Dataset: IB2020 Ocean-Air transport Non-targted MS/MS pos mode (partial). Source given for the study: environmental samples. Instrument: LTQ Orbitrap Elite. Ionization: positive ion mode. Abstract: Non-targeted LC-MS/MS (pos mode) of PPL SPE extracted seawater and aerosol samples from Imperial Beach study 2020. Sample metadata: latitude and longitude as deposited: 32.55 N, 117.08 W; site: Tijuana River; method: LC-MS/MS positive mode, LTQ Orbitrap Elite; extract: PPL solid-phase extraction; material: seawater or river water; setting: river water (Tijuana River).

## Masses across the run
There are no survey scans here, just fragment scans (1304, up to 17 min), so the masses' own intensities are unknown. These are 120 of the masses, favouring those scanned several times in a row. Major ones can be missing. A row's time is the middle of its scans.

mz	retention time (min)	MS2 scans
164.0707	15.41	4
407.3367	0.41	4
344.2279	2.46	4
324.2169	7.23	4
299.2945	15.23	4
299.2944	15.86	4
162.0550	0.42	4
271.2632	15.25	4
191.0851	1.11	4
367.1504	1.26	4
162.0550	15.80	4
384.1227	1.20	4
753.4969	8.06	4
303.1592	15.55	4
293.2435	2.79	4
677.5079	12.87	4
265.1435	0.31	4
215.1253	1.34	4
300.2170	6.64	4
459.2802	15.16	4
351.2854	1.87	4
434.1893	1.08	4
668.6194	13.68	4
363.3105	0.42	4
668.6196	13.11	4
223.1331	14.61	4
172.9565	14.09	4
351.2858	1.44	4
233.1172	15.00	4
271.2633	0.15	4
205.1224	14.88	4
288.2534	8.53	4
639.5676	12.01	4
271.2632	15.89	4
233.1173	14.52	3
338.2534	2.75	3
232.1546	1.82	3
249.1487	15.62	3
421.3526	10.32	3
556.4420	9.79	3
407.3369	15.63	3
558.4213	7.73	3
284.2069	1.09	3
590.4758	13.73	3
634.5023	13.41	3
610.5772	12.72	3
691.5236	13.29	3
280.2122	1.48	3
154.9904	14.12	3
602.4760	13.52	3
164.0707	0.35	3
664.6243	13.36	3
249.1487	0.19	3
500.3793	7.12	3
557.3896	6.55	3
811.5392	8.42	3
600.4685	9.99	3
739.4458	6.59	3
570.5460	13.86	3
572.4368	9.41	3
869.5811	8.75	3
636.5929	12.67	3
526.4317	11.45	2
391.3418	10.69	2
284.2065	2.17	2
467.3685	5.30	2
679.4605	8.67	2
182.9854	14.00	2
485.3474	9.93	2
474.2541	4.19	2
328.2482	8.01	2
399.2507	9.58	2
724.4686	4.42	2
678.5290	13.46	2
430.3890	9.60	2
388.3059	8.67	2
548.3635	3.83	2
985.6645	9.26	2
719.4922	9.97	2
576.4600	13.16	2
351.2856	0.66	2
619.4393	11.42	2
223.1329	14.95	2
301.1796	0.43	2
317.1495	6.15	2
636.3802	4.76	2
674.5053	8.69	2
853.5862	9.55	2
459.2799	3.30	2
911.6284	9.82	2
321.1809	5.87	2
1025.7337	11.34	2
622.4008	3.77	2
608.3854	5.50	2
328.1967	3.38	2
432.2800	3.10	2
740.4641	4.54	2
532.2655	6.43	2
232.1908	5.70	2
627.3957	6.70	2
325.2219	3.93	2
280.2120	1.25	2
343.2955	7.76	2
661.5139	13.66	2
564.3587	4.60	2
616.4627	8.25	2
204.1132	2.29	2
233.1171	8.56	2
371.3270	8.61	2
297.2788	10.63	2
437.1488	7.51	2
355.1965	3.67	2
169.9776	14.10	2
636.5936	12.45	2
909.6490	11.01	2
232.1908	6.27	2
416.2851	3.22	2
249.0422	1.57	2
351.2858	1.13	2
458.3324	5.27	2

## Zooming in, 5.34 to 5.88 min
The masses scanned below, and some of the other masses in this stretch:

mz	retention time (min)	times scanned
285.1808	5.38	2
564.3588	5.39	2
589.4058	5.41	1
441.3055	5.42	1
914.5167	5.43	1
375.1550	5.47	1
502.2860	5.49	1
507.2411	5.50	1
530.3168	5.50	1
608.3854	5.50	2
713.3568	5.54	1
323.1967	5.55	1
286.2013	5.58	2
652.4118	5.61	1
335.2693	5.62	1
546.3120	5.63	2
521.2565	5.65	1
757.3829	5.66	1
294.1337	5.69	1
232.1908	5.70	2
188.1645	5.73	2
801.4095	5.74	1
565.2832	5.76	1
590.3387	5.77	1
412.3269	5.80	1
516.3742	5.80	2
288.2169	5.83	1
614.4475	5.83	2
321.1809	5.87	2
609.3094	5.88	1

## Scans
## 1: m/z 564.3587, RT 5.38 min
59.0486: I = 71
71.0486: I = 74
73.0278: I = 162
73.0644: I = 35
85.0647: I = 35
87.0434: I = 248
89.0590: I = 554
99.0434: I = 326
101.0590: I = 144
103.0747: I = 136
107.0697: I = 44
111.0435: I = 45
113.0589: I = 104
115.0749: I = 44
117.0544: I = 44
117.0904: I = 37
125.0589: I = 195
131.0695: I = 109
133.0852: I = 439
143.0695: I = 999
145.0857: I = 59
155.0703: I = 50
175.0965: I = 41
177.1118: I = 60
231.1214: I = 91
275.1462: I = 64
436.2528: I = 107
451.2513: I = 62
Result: Peaks explained: 143.0695 C7H11O3+, 133.0852 C6H13O3+, 125.0589 C7H9O2+, 99.0434 C5H7O2+, 89.0590 C4H9O2+, 87.0434 C4H7O2+. C24H54NO13+; most likely C24H50O13 as [M+NH4]+. No structure assigned. Confidence 0.94. Class: Organooxygen compounds.
Candidates for C24H50O13 [M+NH4]+, with the chance of each:
- dodecaethylene glycol, OCCOCCOCCOCCOCCOCCOCCOCCOCCOCCOCCOCCO, p=0.20
- something else, p=0.80

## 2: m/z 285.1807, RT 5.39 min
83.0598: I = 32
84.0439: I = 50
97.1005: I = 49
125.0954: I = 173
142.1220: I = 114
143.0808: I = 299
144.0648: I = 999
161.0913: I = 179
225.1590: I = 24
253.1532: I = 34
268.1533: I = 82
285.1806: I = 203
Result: Assigned ions: 161.0913 C6H13N2O3+, 144.0648 C6H10NO3+, 143.0808 C6H11N2O2+, 125.0954 C8H13O+. C14H25N2O4+; most likely C14H24N2O4 as [M+H]+. No structure assigned. Confidence 0.82. Class: Carboxylic acids and derivatives.
Candidates, with the chance of each:
- CCCCCC=CC(=O)NC(CCC(N)=O)C(=O)OC as [M+H]+ (in silico), p=0.15
- CCCCCC(O)CC(=O)NC(CCC(N)=O)C(=O)OC as [M+H-H2O]+ (in silico), p=0.05
- something else, p=0.80

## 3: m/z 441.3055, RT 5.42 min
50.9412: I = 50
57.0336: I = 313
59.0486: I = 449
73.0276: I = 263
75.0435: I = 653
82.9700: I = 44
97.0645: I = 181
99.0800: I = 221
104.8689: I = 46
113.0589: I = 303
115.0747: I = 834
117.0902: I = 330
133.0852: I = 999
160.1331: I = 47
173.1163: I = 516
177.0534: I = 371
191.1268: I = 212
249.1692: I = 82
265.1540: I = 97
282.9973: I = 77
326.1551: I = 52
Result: Fragments: 133.0852 C6H13O3+, 115.0747 C6H11O2+. C21H45O9+; most likely C21H44O9 as [M+H]+. No structure assigned. Confidence 0.95.
Candidates for C21H44O9 [M+H]+, with the chance of each:
- CC(O)COC(C)COCC(COCC(C)OCC(C)O)OCC(C)OCC(C)O, p=0.11
- CC(CO)OCC(C)OCC(C)OCC(C)OCC(C)OCC(C)OCC(O)CO, p=0.04
- something else, p=0.85

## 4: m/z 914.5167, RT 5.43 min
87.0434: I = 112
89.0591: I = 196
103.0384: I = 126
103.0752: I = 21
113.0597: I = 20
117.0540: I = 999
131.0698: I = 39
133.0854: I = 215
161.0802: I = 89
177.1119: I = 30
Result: Fragments with one fitting formula: 133.0854 C6H13O3+, 117.0540 C5H9O3+, 103.0384 C4H7O3+, 89.0591 C4H9O2+, 87.0434 C4H7O2+. Formula: undetermined. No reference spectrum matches.

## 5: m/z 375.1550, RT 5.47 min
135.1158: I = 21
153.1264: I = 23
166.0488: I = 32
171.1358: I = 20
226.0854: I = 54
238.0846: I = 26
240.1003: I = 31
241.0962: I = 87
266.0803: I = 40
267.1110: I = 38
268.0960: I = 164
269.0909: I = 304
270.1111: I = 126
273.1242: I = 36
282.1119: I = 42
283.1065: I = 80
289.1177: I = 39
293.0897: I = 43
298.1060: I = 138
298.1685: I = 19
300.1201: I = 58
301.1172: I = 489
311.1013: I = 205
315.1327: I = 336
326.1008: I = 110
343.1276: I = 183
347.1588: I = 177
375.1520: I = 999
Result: Peaks explained: 347.1588 C18H23N2O5+, 343.1276 C18H19N2O5+, 315.1327 C17H19N2O4+, 311.1013 C17H15N2O4+, 301.1172 C16H17N2O4+, 269.0909 C15H13N2O3+. C19H23N2O6+; most likely C19H22N2O6 as [M+H]+. No structure assigned. Confidence 0.91.

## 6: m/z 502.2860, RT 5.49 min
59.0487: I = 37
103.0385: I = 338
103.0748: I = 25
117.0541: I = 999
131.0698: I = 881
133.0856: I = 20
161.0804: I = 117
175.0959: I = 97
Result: Fragment formulas: 161.0804 C7H13O4+, 131.0698 C6H11O3+, 117.0541 C5H9O3+, 103.0385 C4H7O3+. C21H44NO12+; most likely C21H40O12 as [M+NH4]+. No structure assigned. Confidence 0.99.
Candidates for C21H40O12 [M+NH4]+, with the chance of each:
- CCOC(=O)COCCOCCOCCOCCOCCOCCOCCOCC(=O)OC (in silico), p=0.20
- something else, p=0.80

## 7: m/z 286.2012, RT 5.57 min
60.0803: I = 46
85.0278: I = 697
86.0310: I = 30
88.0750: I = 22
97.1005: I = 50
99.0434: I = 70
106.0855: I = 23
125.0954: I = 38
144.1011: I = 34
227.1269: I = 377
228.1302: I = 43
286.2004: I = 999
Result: Peaks explained: 227.1269 C12H19O4+, 99.0434 C5H7O2+, 97.1005 C7H13+, 85.0278 C4H5O2+. The ion is C15H28NO4+. Confidence 1.00. Class: Fatty Acyls.

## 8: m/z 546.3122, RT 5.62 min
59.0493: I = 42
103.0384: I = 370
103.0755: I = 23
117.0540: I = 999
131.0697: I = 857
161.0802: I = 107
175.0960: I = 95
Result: Fragment formulas: 161.0802 C7H13O4+, 131.0697 C6H11O3+, 117.0540 C5H9O3+, 103.0384 C4H7O3+. C23H48NO13+; most likely C23H44O13 as [M+NH4]+. No structure assigned. Confidence 0.99. Class: Carboxylic acids and derivatives.
Candidates for C23H44O13 [M+NH4]+, with the chance of each:
- CCOC(=O)COCCOCCOCCOCCOCCOCCOCCOCCOCC(=O)OC (in silico), p=0.19
- COC(=O)COCCOCCOCCOCCOCCOCCOCCOCCOCCOC(C)=O, p=0.04
- COC(=O)CCOCCOCCOCCOCCOCCOCCOCCOCCOCC(=O)OC, p=0.04
- something else, p=0.73

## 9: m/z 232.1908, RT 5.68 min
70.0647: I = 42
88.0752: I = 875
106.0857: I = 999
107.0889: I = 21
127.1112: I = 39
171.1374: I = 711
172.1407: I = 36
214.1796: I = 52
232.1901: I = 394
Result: Fragment formulas: 106.0857 C4H12NO2+, 88.0752 C4H10NO+. [M+H]+ of C12H25NO3, probably N,N-bis(2-hydroxyethyl)octanamide, CCCCCCCC(=O)N(CCO)CCO. Confidence 0.78.
Candidates for C12H25NO3 [M+H]+, with the chance of each:
- N,N-bis(2-hydroxyethyl)octanamide, CCCCCCCC(=O)N(CCO)CCO, p=0.78
- something else, p=0.22

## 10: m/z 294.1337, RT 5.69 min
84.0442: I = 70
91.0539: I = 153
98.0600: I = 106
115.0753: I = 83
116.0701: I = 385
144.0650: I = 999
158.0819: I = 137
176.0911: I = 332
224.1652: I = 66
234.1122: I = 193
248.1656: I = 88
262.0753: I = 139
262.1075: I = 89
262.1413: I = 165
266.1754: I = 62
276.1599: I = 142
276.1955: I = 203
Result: Mass differences fit C2H4O2 to 234.1122, C8H13NO5 to 91.0539. Peaks explained: 176.0911 C7H14NO4+, 144.0650 C6H10NO3+, 116.0701 C5H10NO2+. [M+H]+ of C15H19NO5; best candidate, uncertain: dimethyl 2-[(2-phenylacetyl)amino]pentanedioate, COC(=O)CCC(NC(=O)Cc1ccccc1)C(=O)OC. Confidence 0.55. Class: Carboxylic acids and derivatives.
Candidates for C15H19NO5 [M+H]+, with the chance of each:
- dimethyl 2-[(2-phenylacetyl)amino]pentanedioate, COC(=O)CCC(NC(=O)Cc1ccccc1)C(=O)OC, p=0.55
- 2-(3-phenylpropanoylamino)hexanedioic acid, O=C(O)CCCC(NC(=O)CCc1ccccc1)C(=O)O, p=0.09
- something else, p=0.36

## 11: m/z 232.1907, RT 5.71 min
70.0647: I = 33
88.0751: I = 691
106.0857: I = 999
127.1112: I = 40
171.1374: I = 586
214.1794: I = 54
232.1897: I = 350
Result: Fragment formulas: 171.1374 C10H19O2+, 106.0857 C4H12NO2+, 88.0751 C4H10NO+. [M+H]+ of C12H25NO3, probably N,N-bis(2-hydroxyethyl)octanamide, CCCCCCCC(=O)N(CCO)CCO. Confidence 0.78.
Candidates for C12H25NO3 [M+H]+, with the chance of each:
- N,N-bis(2-hydroxyethyl)octanamide, CCCCCCCC(=O)N(CCO)CCO, p=0.78
- something else, p=0.22

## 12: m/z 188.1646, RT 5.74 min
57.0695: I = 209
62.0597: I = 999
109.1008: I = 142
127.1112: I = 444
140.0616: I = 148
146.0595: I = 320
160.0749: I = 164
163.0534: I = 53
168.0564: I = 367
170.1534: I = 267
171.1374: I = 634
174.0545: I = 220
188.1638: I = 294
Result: Mass differences fit NH3 to 171.1374, H2O to 170.1534. Assigned ions: 171.1374 C10H19O2+, 170.1534 C10H20NO+, 127.1112 C8H15O+, 109.1008 C8H13+, 62.0597 C2H8NO+, 57.0695 C4H9+. [M+H]+ of C10H21NO2; best candidate, uncertain: NAE 8:0, CCCCCCCC(=O)NCCO. Confidence 0.53. Class: Organonitrogen compounds.
Candidates for C10H21NO2 [M+H]+, with the chance of each:
- NAE 8:0, CCCCCCCC(=O)NCCO, p=0.53
- 2-aminoethyl octanoate, CCCCCCCC(=O)OCCN (in silico), p=0.03
- something else, p=0.44

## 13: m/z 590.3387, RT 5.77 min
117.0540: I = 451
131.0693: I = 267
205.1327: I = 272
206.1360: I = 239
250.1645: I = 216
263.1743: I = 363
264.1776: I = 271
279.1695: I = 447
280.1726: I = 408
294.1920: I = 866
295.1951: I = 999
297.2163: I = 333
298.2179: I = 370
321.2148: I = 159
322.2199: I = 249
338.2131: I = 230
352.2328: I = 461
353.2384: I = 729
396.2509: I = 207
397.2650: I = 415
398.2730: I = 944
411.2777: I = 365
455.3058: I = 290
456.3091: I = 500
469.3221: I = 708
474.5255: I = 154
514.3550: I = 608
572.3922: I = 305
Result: The ion is C25H52NO14+. A better scan would help confirm this.

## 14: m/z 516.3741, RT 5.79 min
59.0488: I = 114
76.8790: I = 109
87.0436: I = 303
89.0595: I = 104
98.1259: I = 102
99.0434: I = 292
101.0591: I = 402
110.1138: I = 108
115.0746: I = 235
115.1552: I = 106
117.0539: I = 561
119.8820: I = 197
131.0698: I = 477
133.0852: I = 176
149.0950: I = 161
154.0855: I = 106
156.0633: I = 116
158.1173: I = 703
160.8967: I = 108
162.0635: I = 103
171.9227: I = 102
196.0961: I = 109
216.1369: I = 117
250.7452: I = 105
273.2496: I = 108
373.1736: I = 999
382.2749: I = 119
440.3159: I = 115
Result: The ion is C24H54NO10+. A better scan would help confirm this. Confidence 0.92.

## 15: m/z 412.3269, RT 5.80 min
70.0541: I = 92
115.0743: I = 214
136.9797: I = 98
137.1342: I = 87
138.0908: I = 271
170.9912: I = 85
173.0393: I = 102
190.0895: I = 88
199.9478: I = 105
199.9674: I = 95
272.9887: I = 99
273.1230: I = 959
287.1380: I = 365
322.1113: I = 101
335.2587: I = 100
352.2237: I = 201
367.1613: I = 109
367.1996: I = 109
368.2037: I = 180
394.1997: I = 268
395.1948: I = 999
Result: Best ion formula, uncertain: C20H46NO7+. A better scan would help confirm this.

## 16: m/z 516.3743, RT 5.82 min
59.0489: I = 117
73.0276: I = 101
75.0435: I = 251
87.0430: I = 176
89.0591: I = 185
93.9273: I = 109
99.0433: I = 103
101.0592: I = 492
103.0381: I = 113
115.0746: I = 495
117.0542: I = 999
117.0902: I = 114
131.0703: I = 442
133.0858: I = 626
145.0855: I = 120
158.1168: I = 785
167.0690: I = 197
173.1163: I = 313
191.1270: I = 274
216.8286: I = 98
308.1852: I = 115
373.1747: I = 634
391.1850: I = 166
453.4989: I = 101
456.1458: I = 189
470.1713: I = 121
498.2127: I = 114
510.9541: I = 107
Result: The ion is C24H54NO10+. A better scan would help confirm this. Confidence 0.93.

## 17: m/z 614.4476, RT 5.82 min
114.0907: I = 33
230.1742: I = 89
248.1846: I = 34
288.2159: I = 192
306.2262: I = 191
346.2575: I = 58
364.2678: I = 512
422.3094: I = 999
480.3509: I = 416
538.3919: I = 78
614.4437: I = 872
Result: Ranked ion formulas (unconfirmed): C30H64NO11+, score 0.71. Assuming C30H64NO11+: fragments: 480.3509 C24H50NO8+, 422.3094 C21H44NO7+, 364.2678 C18H38NO6+, 306.2262 C15H32NO5+, 288.2159 C15H30NO4+, 230.1742 C12H24NO3+. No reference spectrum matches.

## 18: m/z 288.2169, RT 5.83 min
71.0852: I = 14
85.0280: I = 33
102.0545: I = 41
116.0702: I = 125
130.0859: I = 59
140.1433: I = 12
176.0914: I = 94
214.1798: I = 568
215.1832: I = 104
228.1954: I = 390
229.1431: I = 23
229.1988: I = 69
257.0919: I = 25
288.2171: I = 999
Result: Fragment formulas: 228.1954 C13H26NO2+, 214.1798 C12H24NO2+, 130.0859 C6H12NO2+, 116.0702 C5H10NO2+. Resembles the [M+H]+ spectrum of a known compound (CCCCCCCCCNC(CC(=O)O)C(=O)O, m/z 260.1856); the precursor differs by +C2H4. (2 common, 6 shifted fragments) Ion C15H30NO4+, neutral C15H29NO4. The formula is firmer than the structure.

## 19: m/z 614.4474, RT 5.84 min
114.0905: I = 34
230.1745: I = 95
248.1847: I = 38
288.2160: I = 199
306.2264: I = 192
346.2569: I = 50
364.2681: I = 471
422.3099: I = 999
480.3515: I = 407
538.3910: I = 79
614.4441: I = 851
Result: Ranked ion formulas (unconfirmed): C30H64NO11+, score 0.70. Assuming C30H64NO11+: fragments: 480.3515 C24H50NO8+, 422.3099 C21H44NO7+, 364.2681 C18H38NO6+, 288.2160 C15H30NO4+. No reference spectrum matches.

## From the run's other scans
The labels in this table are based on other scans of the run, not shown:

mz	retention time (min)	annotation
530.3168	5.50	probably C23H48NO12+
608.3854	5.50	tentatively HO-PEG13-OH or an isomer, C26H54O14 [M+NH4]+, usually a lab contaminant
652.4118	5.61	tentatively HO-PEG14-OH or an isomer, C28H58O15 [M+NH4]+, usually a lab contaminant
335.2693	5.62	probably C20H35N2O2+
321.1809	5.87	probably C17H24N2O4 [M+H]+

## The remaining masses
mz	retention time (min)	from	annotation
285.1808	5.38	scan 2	probably C14H24N2O4 [M+H]+
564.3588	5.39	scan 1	probably C24H50O13 [M+NH4]+, in a PEG-type series, so probably a contaminant
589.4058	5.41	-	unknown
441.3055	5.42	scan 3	probably C21H44O9 [M+H]+
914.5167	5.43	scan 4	unknown
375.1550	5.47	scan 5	probably C19H22N2O6 [M+H]+
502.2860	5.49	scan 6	probably C21H40O12 [M+NH4]+
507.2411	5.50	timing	probably [M+Na]+ of the molecule that gives 502.2860 (C21H40O12)
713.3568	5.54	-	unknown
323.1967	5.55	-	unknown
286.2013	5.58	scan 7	C15H28NO4+
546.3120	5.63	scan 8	probably C23H44O13 [M+NH4]+
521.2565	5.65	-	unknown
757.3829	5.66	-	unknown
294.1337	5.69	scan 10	tentatively dimethyl 2-[(2-phenylacetyl)amino]pentanedioate, C15H19NO5 [M+H]+
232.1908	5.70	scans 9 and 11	likely N,N-bis(2-hydroxyethyl)octanamide, C12H25NO3 [M+H]+, usually a lab contaminant
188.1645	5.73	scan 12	tentatively NAE 8:0, C10H21NO2 [M+H]+
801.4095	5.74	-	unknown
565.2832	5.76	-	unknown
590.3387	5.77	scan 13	probably C25H52NO14+
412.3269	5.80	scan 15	tentatively C20H46NO7+
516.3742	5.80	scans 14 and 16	probably C24H54NO10+
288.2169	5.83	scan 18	probably C15H29NO4 [M+H]+
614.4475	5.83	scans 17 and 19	unknown
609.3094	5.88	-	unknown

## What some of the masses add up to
- At 5.49 min, 2 masses probably come from one molecule, C21H40O12: 502.2860 [M+NH4]+ and 507.2411 [M+Na]+.